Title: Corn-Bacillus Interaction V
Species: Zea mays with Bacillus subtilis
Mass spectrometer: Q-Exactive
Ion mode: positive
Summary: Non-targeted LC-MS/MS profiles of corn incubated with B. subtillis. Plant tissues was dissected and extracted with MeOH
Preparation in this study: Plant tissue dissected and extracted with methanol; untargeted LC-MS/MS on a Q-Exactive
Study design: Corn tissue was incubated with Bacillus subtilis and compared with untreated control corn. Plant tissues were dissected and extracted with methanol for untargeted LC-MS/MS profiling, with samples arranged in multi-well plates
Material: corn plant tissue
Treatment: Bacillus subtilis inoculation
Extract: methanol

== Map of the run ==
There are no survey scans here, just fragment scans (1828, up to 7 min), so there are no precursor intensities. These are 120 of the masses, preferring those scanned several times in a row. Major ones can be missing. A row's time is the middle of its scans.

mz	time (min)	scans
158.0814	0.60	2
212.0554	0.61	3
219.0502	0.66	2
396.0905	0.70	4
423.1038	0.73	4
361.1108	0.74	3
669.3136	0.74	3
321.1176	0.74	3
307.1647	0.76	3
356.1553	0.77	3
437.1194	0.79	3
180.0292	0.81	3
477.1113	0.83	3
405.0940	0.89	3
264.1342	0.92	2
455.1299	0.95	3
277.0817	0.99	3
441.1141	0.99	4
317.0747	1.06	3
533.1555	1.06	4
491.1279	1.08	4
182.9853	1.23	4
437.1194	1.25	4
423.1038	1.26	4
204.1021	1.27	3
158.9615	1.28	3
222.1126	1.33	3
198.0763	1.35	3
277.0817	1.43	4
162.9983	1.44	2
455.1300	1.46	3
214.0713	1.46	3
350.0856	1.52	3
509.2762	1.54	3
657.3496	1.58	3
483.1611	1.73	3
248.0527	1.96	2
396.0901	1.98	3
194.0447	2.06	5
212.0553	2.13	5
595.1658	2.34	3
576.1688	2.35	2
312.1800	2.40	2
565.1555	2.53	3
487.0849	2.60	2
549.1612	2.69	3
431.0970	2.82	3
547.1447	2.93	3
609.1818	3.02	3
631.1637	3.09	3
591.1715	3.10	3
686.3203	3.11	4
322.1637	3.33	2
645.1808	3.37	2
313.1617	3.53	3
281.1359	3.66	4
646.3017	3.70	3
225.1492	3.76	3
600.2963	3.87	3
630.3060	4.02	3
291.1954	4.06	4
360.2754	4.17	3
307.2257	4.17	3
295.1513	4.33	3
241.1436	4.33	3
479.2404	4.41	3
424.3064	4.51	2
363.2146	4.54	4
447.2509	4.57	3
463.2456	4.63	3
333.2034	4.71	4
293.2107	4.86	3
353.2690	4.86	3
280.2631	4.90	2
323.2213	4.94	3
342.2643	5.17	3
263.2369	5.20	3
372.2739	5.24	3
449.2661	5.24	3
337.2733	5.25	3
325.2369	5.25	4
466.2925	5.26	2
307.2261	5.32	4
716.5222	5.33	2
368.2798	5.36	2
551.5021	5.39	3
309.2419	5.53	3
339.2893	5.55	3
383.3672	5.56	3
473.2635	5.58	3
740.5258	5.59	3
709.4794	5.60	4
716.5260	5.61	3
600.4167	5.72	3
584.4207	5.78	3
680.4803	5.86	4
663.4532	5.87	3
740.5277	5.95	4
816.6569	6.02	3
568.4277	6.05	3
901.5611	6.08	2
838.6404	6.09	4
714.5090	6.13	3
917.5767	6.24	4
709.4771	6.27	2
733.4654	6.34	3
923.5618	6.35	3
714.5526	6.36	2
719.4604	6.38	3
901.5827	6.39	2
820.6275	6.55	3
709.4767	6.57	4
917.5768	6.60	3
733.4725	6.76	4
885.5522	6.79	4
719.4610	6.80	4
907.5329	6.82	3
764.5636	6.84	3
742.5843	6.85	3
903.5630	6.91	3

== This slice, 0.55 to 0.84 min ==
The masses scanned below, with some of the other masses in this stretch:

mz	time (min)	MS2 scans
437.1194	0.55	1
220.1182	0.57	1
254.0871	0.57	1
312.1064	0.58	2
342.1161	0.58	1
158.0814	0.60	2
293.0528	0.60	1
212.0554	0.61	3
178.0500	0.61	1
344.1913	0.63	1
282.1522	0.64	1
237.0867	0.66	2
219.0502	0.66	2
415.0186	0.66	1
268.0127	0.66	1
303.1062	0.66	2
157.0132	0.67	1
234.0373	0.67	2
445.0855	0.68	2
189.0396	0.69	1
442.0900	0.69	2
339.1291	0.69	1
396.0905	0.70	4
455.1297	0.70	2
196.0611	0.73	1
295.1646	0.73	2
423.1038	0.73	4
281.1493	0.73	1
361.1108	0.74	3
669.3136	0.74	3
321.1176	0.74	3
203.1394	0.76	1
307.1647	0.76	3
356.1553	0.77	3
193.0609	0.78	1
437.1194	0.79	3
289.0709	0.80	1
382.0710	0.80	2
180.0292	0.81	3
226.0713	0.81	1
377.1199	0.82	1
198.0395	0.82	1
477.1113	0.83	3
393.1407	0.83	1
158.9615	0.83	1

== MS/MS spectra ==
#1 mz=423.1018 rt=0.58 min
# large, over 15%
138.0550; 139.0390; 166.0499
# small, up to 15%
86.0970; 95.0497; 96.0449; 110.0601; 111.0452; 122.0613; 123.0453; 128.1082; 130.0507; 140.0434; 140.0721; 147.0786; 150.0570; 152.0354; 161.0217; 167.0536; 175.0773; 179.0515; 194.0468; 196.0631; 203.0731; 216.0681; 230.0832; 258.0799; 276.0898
Small ions: 139.0390 C7H7O3+, 138.0550 C7H8NO2+, 110.0601 C6H8NO+. No confident formula. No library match.

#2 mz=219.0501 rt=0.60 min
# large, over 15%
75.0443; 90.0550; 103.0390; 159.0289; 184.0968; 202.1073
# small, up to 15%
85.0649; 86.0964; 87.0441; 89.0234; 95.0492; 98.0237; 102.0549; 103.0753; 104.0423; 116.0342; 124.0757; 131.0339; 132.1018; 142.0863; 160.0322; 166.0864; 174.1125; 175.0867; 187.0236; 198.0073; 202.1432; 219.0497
Likely formula C8H10O7 ([M+H]+, ion C8H11O7+). This scan alone may not settle the call. Estimated probability 0.72.
Peak formulas, by exact mass:
75.0443 = C3H7O2+ (loss of C5H4O5)
85.0649 = C5H9O+ (loss of C3H2O6)
87.0441 = C4H7O2+ (loss of C4H4O5)
89.0234 = C3H5O3+ (loss of C5H6O4)
103.0390 = C4H7O3+ (loss of C4H4O4)
103.0753 = C5H11O2+ (loss of C3O5)
131.0339 = C5H7O4+ (loss of C3H4O3)
159.0289 = C6H7O5+ (loss of C2H4O2)
187.0236 = C7H7O6+ (loss of CH4O)
219.0497 = C8H11O7+ precursor

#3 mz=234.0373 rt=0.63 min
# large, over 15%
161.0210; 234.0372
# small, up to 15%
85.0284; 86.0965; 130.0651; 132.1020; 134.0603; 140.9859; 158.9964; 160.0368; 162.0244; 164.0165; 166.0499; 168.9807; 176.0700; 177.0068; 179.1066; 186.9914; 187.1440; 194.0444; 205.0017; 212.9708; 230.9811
Tentatively DIMBOA, COc1ccc2c(c1)OC(O)C(=O)N2O (C9H9NO5, [M+Na]+). This ion alone may not settle the call. Estimated probability 0.70.
Peak formulas, by exact mass:
160.0368 = C7H7NNaO2+ (loss of C2H2O3)
161.0210 = C7H6NaO3+ (loss of C2H3NO2)
166.0499 = C8H8NO3+ (loss of CHNaO2)
234.0372 = C9H9NNaO5+ precursor

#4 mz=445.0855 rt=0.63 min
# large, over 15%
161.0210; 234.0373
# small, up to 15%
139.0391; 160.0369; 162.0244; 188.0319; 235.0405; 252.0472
Comes out with scan 3, and the two masses fit one molecule, C9H9NO5, as [M+Na]+ there and [2M+Na]+ here. So this ion is probably C18H18N2NaO10+.
Peak formulas, by exact mass:
161.0210 = C7H6NaO3+
234.0373 = C9H9NNaO5+

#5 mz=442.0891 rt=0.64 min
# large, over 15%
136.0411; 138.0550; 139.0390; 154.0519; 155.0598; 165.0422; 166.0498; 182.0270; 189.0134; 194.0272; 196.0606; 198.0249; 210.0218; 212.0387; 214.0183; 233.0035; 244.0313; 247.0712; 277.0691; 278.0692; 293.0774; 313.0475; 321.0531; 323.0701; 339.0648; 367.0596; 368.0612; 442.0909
Losses from the precursor: C5H7NO3 to 313.0475. Small ions: 138.0550 C7H8NO2+. No confident formula. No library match.

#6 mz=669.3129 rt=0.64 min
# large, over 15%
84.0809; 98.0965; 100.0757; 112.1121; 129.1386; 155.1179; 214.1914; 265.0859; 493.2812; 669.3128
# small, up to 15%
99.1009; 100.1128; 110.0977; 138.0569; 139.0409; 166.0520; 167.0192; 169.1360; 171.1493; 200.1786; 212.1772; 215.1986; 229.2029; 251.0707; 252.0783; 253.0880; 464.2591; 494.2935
Likely formula C34H44N4O10 ([M+H]+, ion C34H45N4O10+). Estimated probability 0.75.
Peak formulas, by exact mass:
84.0809 = C5H10N+
98.0965 = C6H12N+
100.0757 = C5H10NO+
112.1121 = C7H14N+
129.1386 = C7H17N2+
155.1179 = C8H15N2O+
171.1493 = C9H19N2O+
214.1914 = C11H24N3O+
229.2029 = C11H25N4O+
251.0707 = C16H11O3+
265.0859 = C17H13O3+
493.2812 = C28H37N4O4+ (loss of C6H8O6)
669.3128 = C34H45N4O10+ precursor

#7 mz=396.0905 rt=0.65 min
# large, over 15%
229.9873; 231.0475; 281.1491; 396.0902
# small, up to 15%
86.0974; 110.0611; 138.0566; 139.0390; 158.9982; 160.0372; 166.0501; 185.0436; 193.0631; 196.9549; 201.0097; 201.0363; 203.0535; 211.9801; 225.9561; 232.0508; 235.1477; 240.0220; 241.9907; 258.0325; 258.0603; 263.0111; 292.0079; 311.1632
[M+Na]+ of C15H19NO10; probably DIMBOA + O-Hex, COc1ccc2c(c1)OC(OC1OC(CO)C(O)C(O)C1O)C(=O)N2O or a near isomer. This scan alone may not settle the call. Estimated probability 0.79.
Peak formulas, by exact mass:
139.0390 = C7H7O3+
160.0372 = C7H7NNaO2+
166.0501 = C8H8NO3+
203.0535 = C6H12NaO6+ (loss of C9H7NO4)
211.9801 = C5H3NNaO7+ (loss of C10H16O3)
231.0475 = C7H12NaO7+ (loss of C8H7NO3)
396.0902 = C15H19NNaO10+ precursor

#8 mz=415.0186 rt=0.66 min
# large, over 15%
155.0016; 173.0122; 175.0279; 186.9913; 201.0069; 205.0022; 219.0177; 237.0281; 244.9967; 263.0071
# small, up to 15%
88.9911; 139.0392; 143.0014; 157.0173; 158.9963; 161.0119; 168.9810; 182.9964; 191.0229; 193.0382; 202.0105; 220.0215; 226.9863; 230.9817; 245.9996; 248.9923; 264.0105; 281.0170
Reads as metal adduct ion. Estimated probability 0.69.

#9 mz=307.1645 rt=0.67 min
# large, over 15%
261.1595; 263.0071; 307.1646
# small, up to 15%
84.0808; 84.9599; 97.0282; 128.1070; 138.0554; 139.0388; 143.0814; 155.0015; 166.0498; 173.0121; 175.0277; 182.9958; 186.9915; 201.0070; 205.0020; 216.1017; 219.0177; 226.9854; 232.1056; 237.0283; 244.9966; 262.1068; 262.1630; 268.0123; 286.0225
Likely calcium adduct ion: CaC10H27N4O4+. Estimated probability 0.60.

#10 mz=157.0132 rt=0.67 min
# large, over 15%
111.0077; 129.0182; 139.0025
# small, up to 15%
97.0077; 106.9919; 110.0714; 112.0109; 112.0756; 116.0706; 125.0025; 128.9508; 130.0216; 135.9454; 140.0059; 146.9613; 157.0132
[M+H-H2O]+ of C6H6O6; a weak lead is Aconitic acid, O=C(O)C=C(CC(=O)O)C(=O)O or something close to it. Estimated probability 0.52.
Peak formulas, by exact mass:
111.0077 = C5H3O3+ (loss of CH2O2)
129.0182 = C5H5O4+ (loss of CO)
157.0132 = C6H5O5+ precursor

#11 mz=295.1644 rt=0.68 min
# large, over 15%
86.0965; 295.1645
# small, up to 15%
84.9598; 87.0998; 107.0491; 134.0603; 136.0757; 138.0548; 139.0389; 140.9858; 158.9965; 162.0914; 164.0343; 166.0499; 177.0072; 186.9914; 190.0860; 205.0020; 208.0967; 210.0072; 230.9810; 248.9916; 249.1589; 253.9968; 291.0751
Ion formula probably C15H23N2O4+. Estimated probability 0.64. Class: Carboxylic acids and derivatives.
Peak formulas, by exact mass:
86.0965 = C5H12N+
139.0389 = C7H7O3+ (loss of C8H16N2O)
295.1645 = C15H23N2O4+ precursor
Candidates for C15H22N2O4 [M+H]+, with the chance of each:
0.15 H-Leu-Tyr-OH, CC(C)CC(N)C(=O)NC(Cc1ccc(O)cc1)C(=O)O
0.05 Ile-Tyr, CCC(C)C(N)C(=O)NC(Cc1ccc(O)cc1)C(=O)O
0.80 not listed

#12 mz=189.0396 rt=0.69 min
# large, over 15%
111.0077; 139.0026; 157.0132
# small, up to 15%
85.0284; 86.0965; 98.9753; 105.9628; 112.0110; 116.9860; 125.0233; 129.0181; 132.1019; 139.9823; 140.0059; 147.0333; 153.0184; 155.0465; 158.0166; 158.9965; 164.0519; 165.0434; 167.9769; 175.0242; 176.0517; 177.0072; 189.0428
Likely formula C7H8O6 ([M+H]+, ion C7H9O6+). Estimated probability 0.98.
Peak formulas, by exact mass:
111.0077 = C5H3O3+ (loss of C2H6O3)
129.0181 = C5H5O4+ (loss of C2H4O2)
157.0132 = C6H5O5+ (loss of CH4O)
Candidates for C7H8O6 [M+H]+, with the chance of each:
0.21 2-(methoxycarbonylmethyl)but-2-enedioic acid, COC(=O)CC(=CC(=O)O)C(=O)O
0.10 3-(methoxycarbonyl)pent-2-enedioic acid, COC(=O)C(=CC(=O)O)CC(=O)O
0.69 not listed

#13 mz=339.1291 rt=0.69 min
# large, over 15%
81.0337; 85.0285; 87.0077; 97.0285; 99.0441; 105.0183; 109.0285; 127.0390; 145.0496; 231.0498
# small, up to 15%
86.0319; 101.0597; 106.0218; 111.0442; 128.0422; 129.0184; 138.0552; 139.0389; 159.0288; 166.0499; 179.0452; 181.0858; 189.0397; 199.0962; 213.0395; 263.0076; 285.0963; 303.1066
Likely formula C13H22O10 ([M+H]+, ion C13H23O10+). Estimated probability 0.99.
Peak formulas, by exact mass:
81.0337 = C5H5O+
85.0285 = C4H5O2+
87.0077 = C3H3O3+
97.0285 = C5H5O2+
99.0441 = C5H7O2+
101.0597 = C5H9O2+
105.0183 = C3H5O4+
109.0285 = C6H5O2+
127.0390 = C6H7O3+
145.0496 = C6H9O4+ (loss of C7H14O6)
159.0288 = C6H7O5+ (loss of C7H16O5)
181.0858 = C10H13O3+
199.0962 = C10H15O4+ (loss of C3H8O6)
285.0963 = C13H17O7+ (loss of 3 H2O)
303.1066 = C13H19O8+ (loss of 2 H2O)

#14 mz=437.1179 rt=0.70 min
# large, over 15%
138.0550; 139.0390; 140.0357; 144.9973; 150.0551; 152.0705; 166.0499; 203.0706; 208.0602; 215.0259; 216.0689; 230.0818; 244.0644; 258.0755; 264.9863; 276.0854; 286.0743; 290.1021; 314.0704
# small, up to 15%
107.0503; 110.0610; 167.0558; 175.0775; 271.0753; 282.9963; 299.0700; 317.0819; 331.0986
Small ions: 139.0390 C7H7O3+, 138.0550 C7H8NO2+. No confident formula. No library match.

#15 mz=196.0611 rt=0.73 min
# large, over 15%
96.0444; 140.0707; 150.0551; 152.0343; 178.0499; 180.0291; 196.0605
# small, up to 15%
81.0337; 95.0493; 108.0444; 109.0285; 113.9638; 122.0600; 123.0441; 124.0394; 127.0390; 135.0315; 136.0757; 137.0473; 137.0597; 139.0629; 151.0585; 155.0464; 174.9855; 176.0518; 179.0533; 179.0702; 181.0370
Likely formula C9H9NO4 ([M+H]+, ion C9H10NO4+). Estimated probability 0.96.
Peak formulas, by exact mass:
81.0337 = C5H5O+ (loss of C4H5NO3)
95.0493 = C6H7O+ (loss of C3H3NO3)
96.0444 = C5H6NO+ (loss of C4H4O3)
108.0444 = C6H6NO+ (loss of C3H4O3)
109.0285 = C6H5O2+ (loss of C3H5NO2)
122.0600 = C7H8NO+ (loss of C2H2O3)
123.0441 = C7H7O2+ (loss of C2H3NO2)
124.0394 = C6H6NO2+ (loss of C3H4O2)
137.0597 = C8H9O2+ (loss of CHNO2)
140.0707 = C7H10NO2+ (loss of C2O2)
150.0551 = C8H8NO2+ (loss of CH2O2)
152.0343 = C7H6NO3+ (loss of C2H4O)
178.0499 = C9H8NO3+ (loss of H2O)
180.0291 = C8H6NO4+ (loss of CH4)
196.0605 = C9H10NO4+ precursor
Candidates for C9H9NO4 [M+H]+, with the chance of each:
0.25 2-Hydroxy-7-methoxy-2H-1,4-benzoxazin-3(4H)-one, COc1ccc2c(c1)OC(O)C(=O)N2
0.75 not listed

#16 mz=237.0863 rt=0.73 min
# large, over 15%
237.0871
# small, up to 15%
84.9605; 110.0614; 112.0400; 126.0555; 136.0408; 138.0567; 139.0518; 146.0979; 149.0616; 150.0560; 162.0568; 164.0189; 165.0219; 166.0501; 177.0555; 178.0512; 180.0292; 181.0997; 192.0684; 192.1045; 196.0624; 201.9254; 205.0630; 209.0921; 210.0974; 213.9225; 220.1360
Ion formula probably C11H13N2O4+. This scan alone may not settle the call.

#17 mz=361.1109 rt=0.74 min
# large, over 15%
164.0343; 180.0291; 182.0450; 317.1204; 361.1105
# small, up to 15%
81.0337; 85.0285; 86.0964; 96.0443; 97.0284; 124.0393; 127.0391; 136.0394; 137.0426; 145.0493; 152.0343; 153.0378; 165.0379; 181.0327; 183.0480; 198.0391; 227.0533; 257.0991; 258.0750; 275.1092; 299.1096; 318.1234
Appears at about the same time as scan 13, and together they fit one molecule, C13H22O10, as [M+H]+ there and [M+Na]+ here. The ion is then C13H22NaO10+.

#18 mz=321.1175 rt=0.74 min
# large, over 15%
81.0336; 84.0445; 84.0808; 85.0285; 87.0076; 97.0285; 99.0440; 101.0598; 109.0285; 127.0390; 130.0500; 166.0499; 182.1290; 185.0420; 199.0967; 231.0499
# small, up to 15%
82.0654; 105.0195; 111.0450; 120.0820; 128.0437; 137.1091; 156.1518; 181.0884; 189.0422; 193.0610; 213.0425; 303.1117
Comes out with scan 13, and together they fit one molecule, C13H22O10, as [M+H]+ there and [M+H-H2O]+ here. Going by this scan only: Small ions: 130.0500 C5H8NO3+, 109.0285 C6H5O2+, 101.0598 C5H9O2+, 97.0285 C5H5O2+, 87.0076 C3H3O3+, 85.0285 C4H5O2+, 84.0808 C5H10N+, 84.0445 C4H6NO+, 82.0654 C5H8N+, 81.0336 C5H5O+. Commonly read as 84.0808 (lysine or pipecolate immonium), 84.0445 (glutamate or glutamine fragment), though other structures fit. No confident formula. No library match.

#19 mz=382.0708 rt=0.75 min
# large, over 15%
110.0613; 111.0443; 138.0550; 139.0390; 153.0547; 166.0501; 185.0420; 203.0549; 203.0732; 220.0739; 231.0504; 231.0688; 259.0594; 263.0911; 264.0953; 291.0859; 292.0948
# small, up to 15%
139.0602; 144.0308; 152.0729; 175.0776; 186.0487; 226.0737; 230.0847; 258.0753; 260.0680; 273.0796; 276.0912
Tentative formulas, best first: C15H16N3O7S+ 0.55. The first would be C15H15N3O7S as [M+H]+. If C15H16N3O7S+: fragment formulas: 263.0911 C14H15O5+, 259.0594 C14H11O5+, 258.0753 C14H12NO4+, 231.0504 C9H11O7+, 203.0549 C8H11O6+, 185.0420 C12H9S+, 166.0501 C8H8NO3+, 153.0547 C8H9O3+, 139.0390 C7H7O3+, 138.0550 C7H8NO2+, 111.0443 C6H7O2+. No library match.

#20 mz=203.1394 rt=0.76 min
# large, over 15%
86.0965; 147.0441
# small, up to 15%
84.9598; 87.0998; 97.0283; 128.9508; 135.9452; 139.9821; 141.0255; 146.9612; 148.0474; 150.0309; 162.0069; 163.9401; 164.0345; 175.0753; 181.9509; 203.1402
Ion formula probably C9H19N2O3+. Estimated probability 0.60. Class: Carboxylic acids and derivatives.
Peak formulas, by exact mass:
86.0965 = C5H12N+ (loss of C4H7NO3)
203.1402 = C9H19N2O3+ precursor
Candidates for C9H18N2O3 [M+H]+, with the chance of each:
0.11 Leu-ala, CC(C)CC(N)C(=O)NC(C)C(=O)O
0.03 Ala-Ile, CCC(C)C(NC(=O)C(C)N)C(=O)O
0.03 Ala-Leu, CC(C)CC(NC(=O)C(C)N)C(=O)O
0.83 not listed

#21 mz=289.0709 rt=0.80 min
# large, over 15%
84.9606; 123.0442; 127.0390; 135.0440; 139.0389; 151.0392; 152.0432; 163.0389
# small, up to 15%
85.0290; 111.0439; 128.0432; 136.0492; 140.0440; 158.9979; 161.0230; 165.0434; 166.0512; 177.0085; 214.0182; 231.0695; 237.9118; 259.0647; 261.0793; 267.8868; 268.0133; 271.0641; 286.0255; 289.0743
Likely formula C15H12O6 ([M+H]+, ion C15H13O6+). Estimated probability 0.95.
Peak formulas, by exact mass:
111.0439 = C6H7O2+ (loss of C9H6O4)
123.0442 = C7H7O2+ (loss of C8H6O4)
127.0390 = C6H7O3+ (loss of C9H6O3)
135.0440 = C8H7O2+ (loss of C7H6O4)
139.0389 = C7H7O3+ (loss of C8H6O3)
151.0392 = C8H7O3+ (loss of C7H6O3)
161.0230 = C9H5O3+ (loss of C6H8O3)
163.0389 = C9H7O3+ (loss of C6H6O3)
Candidates for C15H12O6 [M+H]+, with the chance of each:
0.10 2-(2,6-dihydroxyphenyl)-5,7-dihydroxy-4H-chromen-3-one, O=C1Cc2c(O)cc(O)cc2OC1c1c(O)cccc1O
0.05 2-(3,4-dihydroxyphenyl)-4H-chromene-3,5,7-triol, OC1=C(c2ccc(O)c(O)c2)Oc2cc(O)cc(O)c2C1
0.05 Oc1ccc2c(c1)OC1c3c(O)cc(O)cc3OC2C1O
0.80 not listed

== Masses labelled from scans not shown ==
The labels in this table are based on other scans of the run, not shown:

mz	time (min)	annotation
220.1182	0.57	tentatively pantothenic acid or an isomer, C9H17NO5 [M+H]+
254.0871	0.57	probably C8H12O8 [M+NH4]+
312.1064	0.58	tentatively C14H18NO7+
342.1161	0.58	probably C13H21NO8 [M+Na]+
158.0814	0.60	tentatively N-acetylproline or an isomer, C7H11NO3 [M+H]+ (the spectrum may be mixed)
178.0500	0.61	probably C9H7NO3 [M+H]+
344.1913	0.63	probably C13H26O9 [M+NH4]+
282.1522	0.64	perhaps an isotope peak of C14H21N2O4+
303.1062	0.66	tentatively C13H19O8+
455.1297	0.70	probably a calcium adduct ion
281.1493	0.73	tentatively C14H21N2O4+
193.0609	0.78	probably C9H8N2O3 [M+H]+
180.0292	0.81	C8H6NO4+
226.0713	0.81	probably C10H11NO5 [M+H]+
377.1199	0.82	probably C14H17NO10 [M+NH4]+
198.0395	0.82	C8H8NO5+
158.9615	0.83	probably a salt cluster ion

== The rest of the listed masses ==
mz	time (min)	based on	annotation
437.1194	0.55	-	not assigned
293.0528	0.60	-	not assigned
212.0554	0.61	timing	probably [M+H]+ of the molecule that gives 234.0373 (tentatively DIMBOA)
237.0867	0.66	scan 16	tentatively C11H13N2O4+
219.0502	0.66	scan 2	probably C8H10O7 [M+H]+
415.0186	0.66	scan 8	probably a metal adduct ion
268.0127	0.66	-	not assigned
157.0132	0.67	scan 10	tentatively Aconitic acid or an isomer, C6H6O6 [M+H-H2O]+
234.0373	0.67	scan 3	tentatively DIMBOA, C9H9NO5 [M+Na]+
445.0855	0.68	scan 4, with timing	probably [2M+Na]+ of the molecule that gives 234.0373 (tentatively DIMBOA)
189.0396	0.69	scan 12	probably C7H8O6 [M+H]+
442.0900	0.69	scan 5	not assigned
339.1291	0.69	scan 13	probably C13H22O10 [M+H]+
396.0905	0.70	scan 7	likely DIMBOA + O-Hex or an isomer, C15H19NO10 [M+Na]+
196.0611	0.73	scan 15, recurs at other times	probably C9H9NO4 [M+H]+ (perhaps background, or a peak's tail)
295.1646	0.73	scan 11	tentatively C15H23N2O4+
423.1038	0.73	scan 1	not assigned
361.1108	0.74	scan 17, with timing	probably [M+Na]+ of the molecule that gives 339.1291 (C13H22O10)
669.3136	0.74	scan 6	probably C34H44N4O10 [M+H]+
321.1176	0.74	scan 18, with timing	probably [M+H-H2O]+ of the molecule that gives 339.1291 (C13H22O10)
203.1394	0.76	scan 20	tentatively C9H19N2O3+
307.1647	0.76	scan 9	probably a calcium adduct ion
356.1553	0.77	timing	probably [M+NH4]+ of the molecule that gives 339.1291 (C13H22O10)
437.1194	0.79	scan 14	not assigned
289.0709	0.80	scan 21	probably C15H12O6 [M+H]+
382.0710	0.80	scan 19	not assigned
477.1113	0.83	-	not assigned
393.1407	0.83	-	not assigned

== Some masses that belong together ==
- At 0.67 min, 3 masses probably come from one molecule, tentatively DIMBOA (C9H9NO5): 234.0373 [M+Na]+, 212.0554 [M+H]+ and 445.0855 [2M+Na]+.
- At 0.69 min, 4 masses probably come from one molecule, C13H22O10: 339.1291 [M+H]+, 361.1108 [M+Na]+, 356.1553 [M+NH4]+ and 321.1176 [M+H-H2O]+.